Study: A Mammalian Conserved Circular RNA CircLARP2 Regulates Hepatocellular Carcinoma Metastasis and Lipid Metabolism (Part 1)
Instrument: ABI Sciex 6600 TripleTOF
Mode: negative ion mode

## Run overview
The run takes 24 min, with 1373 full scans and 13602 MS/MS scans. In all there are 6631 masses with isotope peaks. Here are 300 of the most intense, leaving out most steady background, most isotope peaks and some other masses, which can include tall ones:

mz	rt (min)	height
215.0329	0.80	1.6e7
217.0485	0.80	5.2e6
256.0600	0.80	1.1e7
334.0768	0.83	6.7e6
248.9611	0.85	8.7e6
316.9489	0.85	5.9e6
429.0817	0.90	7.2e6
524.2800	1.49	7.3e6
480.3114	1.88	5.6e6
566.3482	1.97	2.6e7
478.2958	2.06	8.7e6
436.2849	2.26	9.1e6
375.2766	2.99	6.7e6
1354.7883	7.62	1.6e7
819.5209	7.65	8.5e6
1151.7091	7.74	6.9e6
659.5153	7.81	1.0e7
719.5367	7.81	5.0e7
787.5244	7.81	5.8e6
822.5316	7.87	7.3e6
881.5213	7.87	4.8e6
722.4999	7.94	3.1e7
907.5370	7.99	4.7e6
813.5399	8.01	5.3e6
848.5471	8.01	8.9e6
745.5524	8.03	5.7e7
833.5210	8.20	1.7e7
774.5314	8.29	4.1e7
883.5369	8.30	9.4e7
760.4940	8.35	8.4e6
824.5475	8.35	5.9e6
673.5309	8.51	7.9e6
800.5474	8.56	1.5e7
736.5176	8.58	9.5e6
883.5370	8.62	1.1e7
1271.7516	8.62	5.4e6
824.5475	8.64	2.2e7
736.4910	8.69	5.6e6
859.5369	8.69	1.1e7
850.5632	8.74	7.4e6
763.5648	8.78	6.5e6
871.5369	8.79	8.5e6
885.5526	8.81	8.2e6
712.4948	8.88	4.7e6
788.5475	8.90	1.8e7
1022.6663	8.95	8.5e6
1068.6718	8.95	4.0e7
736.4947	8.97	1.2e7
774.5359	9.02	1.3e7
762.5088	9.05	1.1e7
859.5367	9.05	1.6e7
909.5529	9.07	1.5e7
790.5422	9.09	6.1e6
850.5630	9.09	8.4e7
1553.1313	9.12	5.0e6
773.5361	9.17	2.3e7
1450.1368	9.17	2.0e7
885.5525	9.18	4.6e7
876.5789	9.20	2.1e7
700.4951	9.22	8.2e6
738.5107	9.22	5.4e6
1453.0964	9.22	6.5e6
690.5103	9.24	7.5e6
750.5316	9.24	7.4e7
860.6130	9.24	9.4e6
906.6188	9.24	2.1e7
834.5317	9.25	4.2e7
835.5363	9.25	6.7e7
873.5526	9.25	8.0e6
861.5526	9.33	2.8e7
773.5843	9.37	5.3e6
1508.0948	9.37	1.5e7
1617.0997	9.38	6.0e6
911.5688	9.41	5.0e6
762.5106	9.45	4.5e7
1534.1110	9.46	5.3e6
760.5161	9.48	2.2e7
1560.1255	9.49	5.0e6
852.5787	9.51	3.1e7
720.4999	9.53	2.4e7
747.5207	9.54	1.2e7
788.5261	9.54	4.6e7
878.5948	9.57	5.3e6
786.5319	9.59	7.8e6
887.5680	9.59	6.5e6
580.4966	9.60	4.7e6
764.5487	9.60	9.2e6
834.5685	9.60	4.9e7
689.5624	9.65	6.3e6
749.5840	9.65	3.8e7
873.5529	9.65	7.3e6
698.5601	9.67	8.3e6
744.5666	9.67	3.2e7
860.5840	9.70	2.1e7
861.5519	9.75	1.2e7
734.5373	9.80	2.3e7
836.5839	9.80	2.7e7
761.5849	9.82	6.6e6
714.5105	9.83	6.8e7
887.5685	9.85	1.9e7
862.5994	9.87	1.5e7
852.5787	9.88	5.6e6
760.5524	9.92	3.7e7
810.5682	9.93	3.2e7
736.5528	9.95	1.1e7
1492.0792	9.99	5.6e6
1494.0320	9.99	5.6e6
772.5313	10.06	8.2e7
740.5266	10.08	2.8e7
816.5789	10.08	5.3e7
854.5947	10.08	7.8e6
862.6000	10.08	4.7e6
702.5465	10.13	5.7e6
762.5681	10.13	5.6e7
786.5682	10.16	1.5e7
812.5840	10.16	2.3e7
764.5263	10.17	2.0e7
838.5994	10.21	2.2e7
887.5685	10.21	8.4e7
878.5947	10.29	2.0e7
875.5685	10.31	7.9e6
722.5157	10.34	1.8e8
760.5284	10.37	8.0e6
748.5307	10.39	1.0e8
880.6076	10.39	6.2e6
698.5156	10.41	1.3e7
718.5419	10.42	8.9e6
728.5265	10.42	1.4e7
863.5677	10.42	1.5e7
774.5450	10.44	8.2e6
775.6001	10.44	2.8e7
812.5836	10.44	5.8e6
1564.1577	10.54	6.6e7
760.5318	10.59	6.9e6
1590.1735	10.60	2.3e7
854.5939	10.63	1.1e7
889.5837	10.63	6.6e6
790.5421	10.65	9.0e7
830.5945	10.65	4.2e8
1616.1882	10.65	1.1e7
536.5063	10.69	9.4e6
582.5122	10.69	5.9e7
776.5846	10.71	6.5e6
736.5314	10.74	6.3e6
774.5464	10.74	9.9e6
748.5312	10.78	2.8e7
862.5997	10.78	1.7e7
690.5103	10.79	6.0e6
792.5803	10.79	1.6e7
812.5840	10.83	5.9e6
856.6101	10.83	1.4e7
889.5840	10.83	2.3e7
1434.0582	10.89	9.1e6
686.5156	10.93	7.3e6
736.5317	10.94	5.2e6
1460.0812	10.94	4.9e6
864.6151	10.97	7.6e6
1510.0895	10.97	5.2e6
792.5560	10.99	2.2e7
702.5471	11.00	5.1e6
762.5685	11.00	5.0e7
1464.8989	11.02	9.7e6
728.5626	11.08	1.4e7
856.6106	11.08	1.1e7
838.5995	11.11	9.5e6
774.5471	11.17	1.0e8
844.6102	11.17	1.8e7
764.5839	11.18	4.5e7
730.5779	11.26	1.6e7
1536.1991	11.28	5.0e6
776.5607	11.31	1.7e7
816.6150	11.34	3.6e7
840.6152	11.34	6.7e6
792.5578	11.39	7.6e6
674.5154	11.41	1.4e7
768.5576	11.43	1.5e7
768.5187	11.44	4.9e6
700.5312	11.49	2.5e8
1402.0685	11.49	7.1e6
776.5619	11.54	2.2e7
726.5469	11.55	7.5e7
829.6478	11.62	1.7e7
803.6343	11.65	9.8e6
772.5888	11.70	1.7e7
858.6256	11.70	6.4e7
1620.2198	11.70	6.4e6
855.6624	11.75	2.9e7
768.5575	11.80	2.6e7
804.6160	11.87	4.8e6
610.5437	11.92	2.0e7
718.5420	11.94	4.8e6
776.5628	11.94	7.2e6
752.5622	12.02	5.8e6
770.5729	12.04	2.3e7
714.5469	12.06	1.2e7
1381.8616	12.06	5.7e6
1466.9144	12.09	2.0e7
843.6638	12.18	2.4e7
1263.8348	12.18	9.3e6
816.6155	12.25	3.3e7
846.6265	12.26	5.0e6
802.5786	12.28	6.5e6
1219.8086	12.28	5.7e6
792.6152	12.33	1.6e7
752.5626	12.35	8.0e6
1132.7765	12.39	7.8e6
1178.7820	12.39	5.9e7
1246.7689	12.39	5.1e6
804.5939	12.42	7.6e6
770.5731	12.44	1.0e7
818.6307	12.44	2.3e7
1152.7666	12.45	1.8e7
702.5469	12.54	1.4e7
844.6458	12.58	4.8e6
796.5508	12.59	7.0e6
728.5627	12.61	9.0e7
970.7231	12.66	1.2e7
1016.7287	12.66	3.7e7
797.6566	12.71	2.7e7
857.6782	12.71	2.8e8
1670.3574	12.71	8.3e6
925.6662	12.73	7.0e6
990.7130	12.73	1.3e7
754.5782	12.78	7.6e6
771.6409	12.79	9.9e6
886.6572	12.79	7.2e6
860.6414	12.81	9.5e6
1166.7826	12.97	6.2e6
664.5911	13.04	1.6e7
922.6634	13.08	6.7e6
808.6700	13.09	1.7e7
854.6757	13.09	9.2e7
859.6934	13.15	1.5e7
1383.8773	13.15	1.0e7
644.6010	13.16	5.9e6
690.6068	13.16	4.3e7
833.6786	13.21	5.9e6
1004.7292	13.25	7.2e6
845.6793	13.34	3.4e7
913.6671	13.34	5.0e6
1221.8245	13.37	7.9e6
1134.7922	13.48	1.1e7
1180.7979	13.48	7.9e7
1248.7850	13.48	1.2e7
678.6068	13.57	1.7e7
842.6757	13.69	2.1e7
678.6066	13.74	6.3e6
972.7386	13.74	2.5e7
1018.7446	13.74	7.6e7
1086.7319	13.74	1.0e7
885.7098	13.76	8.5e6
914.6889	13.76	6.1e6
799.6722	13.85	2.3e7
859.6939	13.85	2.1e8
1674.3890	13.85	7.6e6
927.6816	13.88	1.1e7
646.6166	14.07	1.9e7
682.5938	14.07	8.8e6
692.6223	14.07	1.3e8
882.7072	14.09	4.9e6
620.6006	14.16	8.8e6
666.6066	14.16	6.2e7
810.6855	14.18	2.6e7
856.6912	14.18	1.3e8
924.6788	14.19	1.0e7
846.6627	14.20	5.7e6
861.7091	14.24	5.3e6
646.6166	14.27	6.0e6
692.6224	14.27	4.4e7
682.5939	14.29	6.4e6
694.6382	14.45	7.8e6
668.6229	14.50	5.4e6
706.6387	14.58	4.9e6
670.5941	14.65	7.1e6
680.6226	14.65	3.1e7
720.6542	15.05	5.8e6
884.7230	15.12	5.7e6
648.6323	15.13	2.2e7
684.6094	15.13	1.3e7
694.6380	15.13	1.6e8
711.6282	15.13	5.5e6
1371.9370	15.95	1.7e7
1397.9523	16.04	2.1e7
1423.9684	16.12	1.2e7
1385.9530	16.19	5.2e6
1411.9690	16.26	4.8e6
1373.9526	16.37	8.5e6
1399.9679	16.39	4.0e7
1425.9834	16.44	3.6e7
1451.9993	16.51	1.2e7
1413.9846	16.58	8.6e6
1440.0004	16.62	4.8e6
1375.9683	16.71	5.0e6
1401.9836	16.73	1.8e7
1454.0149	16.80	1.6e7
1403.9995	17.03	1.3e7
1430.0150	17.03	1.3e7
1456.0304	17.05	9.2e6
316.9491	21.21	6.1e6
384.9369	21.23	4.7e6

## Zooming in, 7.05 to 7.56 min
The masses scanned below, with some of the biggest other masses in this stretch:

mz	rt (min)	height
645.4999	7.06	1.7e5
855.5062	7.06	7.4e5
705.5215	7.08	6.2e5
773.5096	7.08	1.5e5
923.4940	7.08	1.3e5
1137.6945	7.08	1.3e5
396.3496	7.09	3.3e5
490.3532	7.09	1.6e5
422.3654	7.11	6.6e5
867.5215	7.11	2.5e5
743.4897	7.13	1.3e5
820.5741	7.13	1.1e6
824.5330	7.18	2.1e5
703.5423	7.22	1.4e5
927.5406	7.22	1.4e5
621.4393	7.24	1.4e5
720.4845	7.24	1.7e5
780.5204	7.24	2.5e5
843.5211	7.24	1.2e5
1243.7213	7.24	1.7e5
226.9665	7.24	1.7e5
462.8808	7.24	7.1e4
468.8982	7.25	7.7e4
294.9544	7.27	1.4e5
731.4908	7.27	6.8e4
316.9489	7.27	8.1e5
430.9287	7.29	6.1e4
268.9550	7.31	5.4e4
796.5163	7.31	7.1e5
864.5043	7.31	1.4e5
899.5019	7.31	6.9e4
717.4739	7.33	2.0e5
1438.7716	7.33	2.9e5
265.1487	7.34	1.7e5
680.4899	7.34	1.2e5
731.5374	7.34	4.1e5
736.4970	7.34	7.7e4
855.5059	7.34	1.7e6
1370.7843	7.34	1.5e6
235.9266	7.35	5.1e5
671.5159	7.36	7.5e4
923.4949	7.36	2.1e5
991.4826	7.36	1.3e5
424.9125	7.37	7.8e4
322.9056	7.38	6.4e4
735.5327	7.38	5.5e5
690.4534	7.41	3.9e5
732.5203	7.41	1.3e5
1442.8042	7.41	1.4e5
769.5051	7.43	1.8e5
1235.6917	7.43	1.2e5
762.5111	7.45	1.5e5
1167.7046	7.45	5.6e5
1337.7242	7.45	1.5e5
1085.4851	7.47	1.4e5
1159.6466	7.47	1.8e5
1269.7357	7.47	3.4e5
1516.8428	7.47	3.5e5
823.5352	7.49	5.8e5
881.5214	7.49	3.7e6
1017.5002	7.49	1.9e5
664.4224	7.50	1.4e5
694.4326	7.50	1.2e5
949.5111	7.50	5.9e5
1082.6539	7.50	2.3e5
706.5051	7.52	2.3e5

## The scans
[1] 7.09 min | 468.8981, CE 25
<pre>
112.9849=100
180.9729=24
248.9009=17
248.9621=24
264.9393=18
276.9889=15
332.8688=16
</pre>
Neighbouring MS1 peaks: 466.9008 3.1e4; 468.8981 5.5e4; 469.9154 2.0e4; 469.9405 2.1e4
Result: Reads as salt cluster ion (C7H3O10F6Na3K-). (p = 0.67)

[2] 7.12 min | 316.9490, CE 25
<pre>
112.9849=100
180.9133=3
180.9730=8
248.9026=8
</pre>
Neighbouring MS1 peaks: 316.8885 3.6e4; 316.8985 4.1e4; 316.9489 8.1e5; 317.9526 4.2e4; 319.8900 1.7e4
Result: Reads as inorganic or metal-containing ion. (p = 0.80)

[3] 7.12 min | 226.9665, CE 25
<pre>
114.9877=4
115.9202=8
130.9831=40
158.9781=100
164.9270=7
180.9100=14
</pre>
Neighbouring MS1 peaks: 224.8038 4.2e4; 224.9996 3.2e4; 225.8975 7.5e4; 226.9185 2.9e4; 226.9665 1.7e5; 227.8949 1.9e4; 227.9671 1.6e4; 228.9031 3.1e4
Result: Reads as inorganic or metal-containing ion. (p = 0.80)

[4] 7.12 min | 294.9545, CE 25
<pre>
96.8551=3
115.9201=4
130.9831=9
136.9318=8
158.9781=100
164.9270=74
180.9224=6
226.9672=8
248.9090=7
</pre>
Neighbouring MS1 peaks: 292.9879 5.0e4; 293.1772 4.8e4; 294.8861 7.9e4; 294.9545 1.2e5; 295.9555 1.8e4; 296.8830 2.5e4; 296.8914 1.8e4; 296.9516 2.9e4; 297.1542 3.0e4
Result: Reads as inorganic or metal-containing ion. (p = 0.80)

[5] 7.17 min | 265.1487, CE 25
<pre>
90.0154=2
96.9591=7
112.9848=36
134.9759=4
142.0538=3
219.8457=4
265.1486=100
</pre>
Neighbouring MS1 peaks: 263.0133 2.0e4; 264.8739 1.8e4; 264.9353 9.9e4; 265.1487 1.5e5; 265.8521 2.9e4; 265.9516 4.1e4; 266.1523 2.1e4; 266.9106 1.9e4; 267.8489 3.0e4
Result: Ion formula probably C12H25O4S-.

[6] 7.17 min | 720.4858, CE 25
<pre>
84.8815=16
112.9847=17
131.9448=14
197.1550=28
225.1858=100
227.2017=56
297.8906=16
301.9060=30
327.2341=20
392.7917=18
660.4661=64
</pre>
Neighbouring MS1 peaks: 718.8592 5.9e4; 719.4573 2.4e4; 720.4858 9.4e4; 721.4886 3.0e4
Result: PC 14:0_14:1, C36H70NO8P, [M+HCOO]-; phosphatidylcholine by its class-specific fragments. Double-bond positions are not determined.
Peak formulas, by exact mass: 197.1550 C12H21O2-; 225.1858 C14H25O2-; 227.2017 C14H27O2-; 327.2341 C22H31O2-

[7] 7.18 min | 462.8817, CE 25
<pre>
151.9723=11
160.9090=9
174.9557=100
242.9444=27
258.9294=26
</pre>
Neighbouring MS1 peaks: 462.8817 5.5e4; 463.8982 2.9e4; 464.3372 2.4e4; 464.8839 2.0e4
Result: Reads as inorganic or metal-containing ion. (p = 0.65)

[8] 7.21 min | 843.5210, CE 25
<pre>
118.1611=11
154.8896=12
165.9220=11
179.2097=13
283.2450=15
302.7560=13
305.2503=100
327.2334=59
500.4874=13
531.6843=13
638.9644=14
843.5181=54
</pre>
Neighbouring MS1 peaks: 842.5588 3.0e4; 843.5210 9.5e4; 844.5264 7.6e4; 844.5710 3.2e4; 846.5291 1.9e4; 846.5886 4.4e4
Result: Composition C48H76O10P-; not identified further. This scan alone may not settle the call. (p = 0.98).
Peak formulas, by exact mass: 305.2503 C20H33O2-; 327.2334 C22H31O2-; 843.5181 C48H76O10P- precursor

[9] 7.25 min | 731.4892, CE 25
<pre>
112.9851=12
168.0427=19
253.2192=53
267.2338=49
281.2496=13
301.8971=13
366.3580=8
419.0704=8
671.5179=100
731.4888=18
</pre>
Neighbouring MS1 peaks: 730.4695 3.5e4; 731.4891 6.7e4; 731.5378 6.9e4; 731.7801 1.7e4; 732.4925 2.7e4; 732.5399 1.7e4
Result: Ion formula probably C39H72O10P-. The spectrum may be mixed.

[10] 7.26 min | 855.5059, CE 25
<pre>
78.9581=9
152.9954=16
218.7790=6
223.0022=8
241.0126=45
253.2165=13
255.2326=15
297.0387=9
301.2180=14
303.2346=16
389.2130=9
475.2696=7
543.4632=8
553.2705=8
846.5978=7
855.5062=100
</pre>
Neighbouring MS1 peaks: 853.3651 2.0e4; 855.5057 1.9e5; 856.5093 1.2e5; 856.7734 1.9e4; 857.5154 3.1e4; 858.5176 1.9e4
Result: Fragments are those of a phosphatidylinositol. Mass fits PI 16:0_20:5, C45H77O13P, as [M-H]-. Chain lengths come from the fragments; sn-positions and double-bond positions are open.
Peak formulas, by exact mass: 152.9954 C3H6O5P-; 223.0022 C6H8O7P-; 241.0126 C6H10O8P-; 297.0387 C9H14O9P-; 301.2180 C20H29O2-; 303.2346 C20H31O2-; 389.2130 C26H29O3-; 475.2696 C20H44O10P-; 543.4632 C32H63O6-; 855.5062 C45H76O13P- precursor

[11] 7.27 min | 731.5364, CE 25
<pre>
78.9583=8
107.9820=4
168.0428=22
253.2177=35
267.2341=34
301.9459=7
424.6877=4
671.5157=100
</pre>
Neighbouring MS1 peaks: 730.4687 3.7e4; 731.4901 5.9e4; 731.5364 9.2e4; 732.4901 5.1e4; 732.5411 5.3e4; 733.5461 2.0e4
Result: Fragments are those of a sphingomyelin. Mass fits SM 33:2;O2, C38H75N2O6P, as [M+HCOO]-.
Peak formulas, by exact mass: 78.9583 O3P-; 168.0428 C4H11NO4P-; 253.2177 C16H29O2-; 267.2341 C17H31O2-; 671.5157 C37H72N2O6P- (C2H4O2 lost)

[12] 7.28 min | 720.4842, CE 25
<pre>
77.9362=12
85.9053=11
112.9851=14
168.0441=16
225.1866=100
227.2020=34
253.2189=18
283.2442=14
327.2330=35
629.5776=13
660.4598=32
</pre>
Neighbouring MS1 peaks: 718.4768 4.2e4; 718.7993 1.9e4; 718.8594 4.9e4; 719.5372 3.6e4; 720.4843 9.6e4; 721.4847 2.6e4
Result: Level 3: PC 14:0_14:1 | C36H70NO8P | [M+HCOO]-.
Peak formulas, by exact mass: 168.0441 C4H11NO4P-; 225.1866 C14H25O2-; 227.2020 C14H27O2-; 253.2189 C16H29O2-; 283.2442 C21H31-; 327.2330 C22H31O2-

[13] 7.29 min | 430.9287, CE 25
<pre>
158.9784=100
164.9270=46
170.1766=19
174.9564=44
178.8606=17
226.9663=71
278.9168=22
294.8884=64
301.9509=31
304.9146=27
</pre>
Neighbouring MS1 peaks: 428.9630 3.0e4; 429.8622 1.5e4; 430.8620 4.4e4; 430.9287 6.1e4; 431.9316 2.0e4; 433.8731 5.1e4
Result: Reads as inorganic or metal-containing ion. (p = 0.80)

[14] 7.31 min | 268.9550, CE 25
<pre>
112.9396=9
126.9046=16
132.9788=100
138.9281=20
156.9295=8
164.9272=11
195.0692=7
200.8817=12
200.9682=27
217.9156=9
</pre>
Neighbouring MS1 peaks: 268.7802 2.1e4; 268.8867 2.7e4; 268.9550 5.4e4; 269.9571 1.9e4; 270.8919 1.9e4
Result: Reads as inorganic or metal-containing ion. (p = 0.80)

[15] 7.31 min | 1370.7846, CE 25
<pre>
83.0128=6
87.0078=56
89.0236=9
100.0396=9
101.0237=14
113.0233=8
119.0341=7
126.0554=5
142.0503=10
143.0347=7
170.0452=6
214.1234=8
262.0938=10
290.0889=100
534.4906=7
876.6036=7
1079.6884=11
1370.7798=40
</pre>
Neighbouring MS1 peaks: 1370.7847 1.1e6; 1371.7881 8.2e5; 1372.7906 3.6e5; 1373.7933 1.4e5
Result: Ion formula probably C65H116N3O27-. (p = 0.66).
Peak formulas, by exact mass: 126.0554 C6H8NO2-; 143.0347 C6H7O4-; 214.1234 C14H16NO-; 262.0938 C10H16NO7-; 290.0889 C11H16NO8-; 876.6036 C41H86N3O16-; 1079.6884 C54H99N2O19-; 1370.7798 C65H116N3O27- precursor
Candidates for C65H117N3O27 [M-H]-, with the chance of each: 0.29 GM2 t18:0/16:1, CCCCCCC=CCCCCCCCC(=O)NC(COC1OC(CO)C(OC2OC(CO)C(OC3OC(CO)C(O)C(O)C3NC(C)=O)C(OC3(C(=O)O)CC(O)C(NC(C)=O)C(C(O)C(O)CO)O3)C2O)C(O)C1O)C(O)C(O)CCCCCCCCCCCCCC; 0.71 other

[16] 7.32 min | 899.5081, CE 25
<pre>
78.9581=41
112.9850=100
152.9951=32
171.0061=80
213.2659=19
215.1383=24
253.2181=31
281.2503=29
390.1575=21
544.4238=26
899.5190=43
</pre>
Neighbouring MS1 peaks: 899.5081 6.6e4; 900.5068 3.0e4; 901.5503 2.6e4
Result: Ion formula probably C43H81O15P2-.

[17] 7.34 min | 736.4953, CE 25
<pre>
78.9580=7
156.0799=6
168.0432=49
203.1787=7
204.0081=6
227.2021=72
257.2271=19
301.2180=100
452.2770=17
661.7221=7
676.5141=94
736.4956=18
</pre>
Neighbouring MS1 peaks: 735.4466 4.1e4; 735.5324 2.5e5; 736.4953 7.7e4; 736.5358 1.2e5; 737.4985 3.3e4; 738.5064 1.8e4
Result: C41H71NO8P-; most likely C41H72NO8P as [M-H]-. No structure assigned. (p = 0.99) The spectrum may be mixed.
Peak formulas, by exact mass: 156.0799 C4H15NO3P-; 168.0432 C4H11NO4P-; 204.0081 C6H7NO5P-; 227.2021 C14H27O2-; 301.2180 C20H29O2-; 736.4956 C41H71NO8P- precursor
Candidates for C41H72NO8P [M-H]-, with the chance of each: 0.26 CCC=CCC=CCC=CCC=CCC=CCCCC(=O)OCC(COP(=O)(O)OCCN(C)C)OC(=O)CCCCCCCCCCCCC; 0.15 CCC=CCC=CCC=CCC=CCC=CCCCC(=O)OC(COC(=O)CCCCCCCCCCCCC)COP(=O)(O)OCCN(C)C; 0.04 CCC=CCC=CCC=CCC=CCCCCC(=O)OC(COC(=O)CCCCCCCC=CCCCCCC)COP(=O)(O)OCCN(C)C; 0.04 CCC=CCC=CCC=CCC=CCCCCC(=O)OCC(COP(=O)(O)OCCN(C)C)OC(=O)CCCCCCCC=CCCCCCC; 0.51 other

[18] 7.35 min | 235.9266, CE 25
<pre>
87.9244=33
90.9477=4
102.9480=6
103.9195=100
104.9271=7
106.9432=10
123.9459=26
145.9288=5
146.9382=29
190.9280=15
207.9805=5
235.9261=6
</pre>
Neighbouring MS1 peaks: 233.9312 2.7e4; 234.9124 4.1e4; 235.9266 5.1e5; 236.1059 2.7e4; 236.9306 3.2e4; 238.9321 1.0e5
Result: Reads as inorganic or metal-containing ion. (p = 0.80)

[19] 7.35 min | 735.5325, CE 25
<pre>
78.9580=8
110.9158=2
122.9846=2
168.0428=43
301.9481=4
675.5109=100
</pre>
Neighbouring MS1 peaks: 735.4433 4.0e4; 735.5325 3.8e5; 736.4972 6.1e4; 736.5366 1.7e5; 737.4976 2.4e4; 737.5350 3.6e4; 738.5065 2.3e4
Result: C38H76N2O9P-; most likely C37H75N2O7P as [M+HCOO]-. No structure assigned. (p = 0.72).
Peak formulas, by exact mass: 168.0428 C4H11NO4P-; 675.5109 C36H72N2O7P- (C2H4O2 lost)

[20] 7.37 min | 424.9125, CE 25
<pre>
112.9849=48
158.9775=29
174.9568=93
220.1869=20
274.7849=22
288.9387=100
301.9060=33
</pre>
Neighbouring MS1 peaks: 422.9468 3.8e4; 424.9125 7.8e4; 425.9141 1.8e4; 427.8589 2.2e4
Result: Reads as inorganic or metal-containing ion. (p = 0.80)

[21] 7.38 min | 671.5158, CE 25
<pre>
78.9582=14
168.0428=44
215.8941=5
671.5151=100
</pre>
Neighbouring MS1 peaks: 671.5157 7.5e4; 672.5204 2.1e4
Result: Likely the lipid SM 32:2;O2 (C37H73N2O6P, [M-H]-). (p = 0.81).
Peak formulas, by exact mass: 168.0428 C4H11NO4P-; 671.5151 C37H72N2O6P- precursor

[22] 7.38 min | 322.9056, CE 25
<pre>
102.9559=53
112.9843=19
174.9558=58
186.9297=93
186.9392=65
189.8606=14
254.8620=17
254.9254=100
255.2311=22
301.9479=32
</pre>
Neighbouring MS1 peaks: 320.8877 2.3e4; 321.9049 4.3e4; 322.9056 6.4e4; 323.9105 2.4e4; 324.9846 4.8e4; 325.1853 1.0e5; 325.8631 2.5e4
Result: Reads as inorganic or metal-containing ion. (p = 0.80)

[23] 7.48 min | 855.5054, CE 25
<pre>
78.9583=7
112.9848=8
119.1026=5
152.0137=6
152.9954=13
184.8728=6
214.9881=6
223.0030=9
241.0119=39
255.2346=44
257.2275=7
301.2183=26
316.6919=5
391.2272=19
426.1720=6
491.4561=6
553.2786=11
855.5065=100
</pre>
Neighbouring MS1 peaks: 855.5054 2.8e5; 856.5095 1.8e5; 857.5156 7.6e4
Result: The fragments point to phosphatidylinositol: PI 16:0_20:5, C45H77O13P, [M-H]-.
Peak formulas, by exact mass: 152.9954 C3H6O5P-; 241.0119 C6H10O8P-; 255.2346 C16H31O2-; 257.2275 C19H29-; 301.2183 C20H29O2-; 391.2272 C19H36O6P-; 553.2786 C25H46O11P-; 855.5065 C45H76O13P- precursor

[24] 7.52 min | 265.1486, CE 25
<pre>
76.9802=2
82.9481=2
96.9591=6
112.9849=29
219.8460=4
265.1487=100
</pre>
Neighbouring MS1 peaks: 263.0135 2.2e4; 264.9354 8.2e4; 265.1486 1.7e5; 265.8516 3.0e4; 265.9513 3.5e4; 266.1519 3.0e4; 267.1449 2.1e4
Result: Ion formula probably C12H25O4S-.

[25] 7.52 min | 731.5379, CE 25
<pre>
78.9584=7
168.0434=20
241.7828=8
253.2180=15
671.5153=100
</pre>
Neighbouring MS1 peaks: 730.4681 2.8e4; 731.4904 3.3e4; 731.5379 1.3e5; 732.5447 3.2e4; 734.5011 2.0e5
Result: Level 3: SM 33:2;O2 | C38H75N2O6P | [M+HCOO]-.
Peak formulas, by exact mass: 78.9584 O3P-; 168.0434 C4H11NO4P-; 253.2180 C16H29O2-; 671.5153 C37H72N2O6P- (C2H4O2 lost)

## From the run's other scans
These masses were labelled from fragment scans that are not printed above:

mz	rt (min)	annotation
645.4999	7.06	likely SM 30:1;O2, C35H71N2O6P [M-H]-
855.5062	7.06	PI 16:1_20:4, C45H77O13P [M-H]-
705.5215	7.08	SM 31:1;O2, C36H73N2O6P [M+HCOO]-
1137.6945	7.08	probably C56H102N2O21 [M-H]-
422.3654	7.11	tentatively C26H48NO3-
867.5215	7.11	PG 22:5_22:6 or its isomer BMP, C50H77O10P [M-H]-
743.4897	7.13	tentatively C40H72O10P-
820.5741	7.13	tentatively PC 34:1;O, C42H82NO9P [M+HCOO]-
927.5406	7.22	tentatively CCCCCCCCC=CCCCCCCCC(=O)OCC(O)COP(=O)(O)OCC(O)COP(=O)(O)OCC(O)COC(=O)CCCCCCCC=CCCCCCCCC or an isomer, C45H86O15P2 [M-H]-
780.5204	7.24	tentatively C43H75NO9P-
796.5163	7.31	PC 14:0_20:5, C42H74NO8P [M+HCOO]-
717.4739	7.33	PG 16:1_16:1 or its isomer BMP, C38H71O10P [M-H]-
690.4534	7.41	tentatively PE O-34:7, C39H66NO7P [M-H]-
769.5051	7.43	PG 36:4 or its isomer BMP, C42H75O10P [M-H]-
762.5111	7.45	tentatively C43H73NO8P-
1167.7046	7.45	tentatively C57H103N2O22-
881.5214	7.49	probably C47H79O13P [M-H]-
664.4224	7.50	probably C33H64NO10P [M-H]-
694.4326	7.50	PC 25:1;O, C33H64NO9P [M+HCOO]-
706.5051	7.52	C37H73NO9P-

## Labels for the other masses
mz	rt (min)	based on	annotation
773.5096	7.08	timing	probably [M+HCOO+HCOONa]- of the molecule that gives 705.5215 (SM 31:1;O2)
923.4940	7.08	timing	probably [M-H+HCOONa]- of the molecule that gives 855.5062 (PI 16:1_20:4)
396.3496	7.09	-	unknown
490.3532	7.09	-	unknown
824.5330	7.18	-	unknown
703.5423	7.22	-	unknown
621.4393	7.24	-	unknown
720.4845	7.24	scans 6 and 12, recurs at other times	PC 14:0_14:1, C36H70NO8P [M+HCOO]- (perhaps background, or a peak's tail)
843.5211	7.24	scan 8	probably C48H76O10P-
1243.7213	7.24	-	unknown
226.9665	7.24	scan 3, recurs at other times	probably an inorganic or metal-containing ion (perhaps background, or a peak's tail)
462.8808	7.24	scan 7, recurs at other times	probably an inorganic or metal-containing ion (perhaps background, or a peak's tail)
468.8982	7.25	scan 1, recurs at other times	probably a salt cluster ion (perhaps background, or a peak's tail)
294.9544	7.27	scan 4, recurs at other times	probably an inorganic or metal-containing ion (perhaps background, or a peak's tail)
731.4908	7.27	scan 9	tentatively C39H72O10P- (the spectrum may be mixed)
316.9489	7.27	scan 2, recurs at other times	probably an inorganic or metal-containing ion (perhaps background, or a peak's tail)
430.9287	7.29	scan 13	probably an inorganic or metal-containing ion
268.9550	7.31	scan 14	probably an inorganic or metal-containing ion
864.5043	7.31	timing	probably [M+HCOO+HCOONa]- of the molecule that gives 796.5163 (PC 14:0_20:5)
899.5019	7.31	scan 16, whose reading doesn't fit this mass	unknown
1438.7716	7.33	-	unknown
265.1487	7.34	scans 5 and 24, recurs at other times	tentatively C12H25O4S- (perhaps background, or a peak's tail)
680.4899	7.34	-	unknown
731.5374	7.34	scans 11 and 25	SM 33:2;O2, C38H75N2O6P [M+HCOO]-
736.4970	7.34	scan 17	probably C41H72NO8P [M-H]- (the spectrum may be mixed)
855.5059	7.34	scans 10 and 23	PI 16:0_20:5, C45H77O13P [M-H]-
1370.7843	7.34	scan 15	tentatively C65H116N3O27-
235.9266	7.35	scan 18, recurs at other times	probably an inorganic or metal-containing ion (perhaps background, or a peak's tail)
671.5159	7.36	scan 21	likely SM 32:2;O2, C37H73N2O6P [M-H]-
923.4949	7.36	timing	probably [M-H+HCOONa]- of the molecule that gives 855.5059 (PI 16:0_20:5)
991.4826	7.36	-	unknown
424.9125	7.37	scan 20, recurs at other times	probably an inorganic or metal-containing ion (perhaps background, or a peak's tail)
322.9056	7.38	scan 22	probably an inorganic or metal-containing ion
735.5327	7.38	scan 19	probably C37H75N2O7P [M+HCOO]-
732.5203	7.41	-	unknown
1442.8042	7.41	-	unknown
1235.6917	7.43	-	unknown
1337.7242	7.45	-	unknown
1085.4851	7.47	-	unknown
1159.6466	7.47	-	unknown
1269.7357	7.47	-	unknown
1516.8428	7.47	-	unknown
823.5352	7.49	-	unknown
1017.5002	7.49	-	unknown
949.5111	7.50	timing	probably [M-H+HCOONa]- of the molecule that gives 881.5214 (C47H79O13P)
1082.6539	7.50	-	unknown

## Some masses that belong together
- At 7.06 min, 2 masses probably come from one molecule, PI 16:1_20:4 (C45H77O13P): 855.5062 [M-H]- and 923.4940 [M-H+HCOONa]-.
- At 7.08 min, 2 masses probably come from one molecule, SM 31:1;O2 (C36H73N2O6P): 705.5215 [M+HCOO]- and 773.5096 [M+HCOO+HCOONa]-.
- At 7.31 min, 2 masses probably come from one molecule, PC 14:0_20:5 (C42H74NO8P): 796.5163 [M+HCOO]- and 864.5043 [M+HCOO+HCOONa]-.
- At 7.34 min, 2 masses probably come from one molecule, PI 16:0_20:5 (C45H77O13P): 855.5059 [M-H]- and 923.4949 [M-H+HCOONa]-.
- At 7.49 min, 2 masses probably come from one molecule, C47H79O13P: 881.5214 [M-H]- and 949.5111 [M-H+HCOONa]-.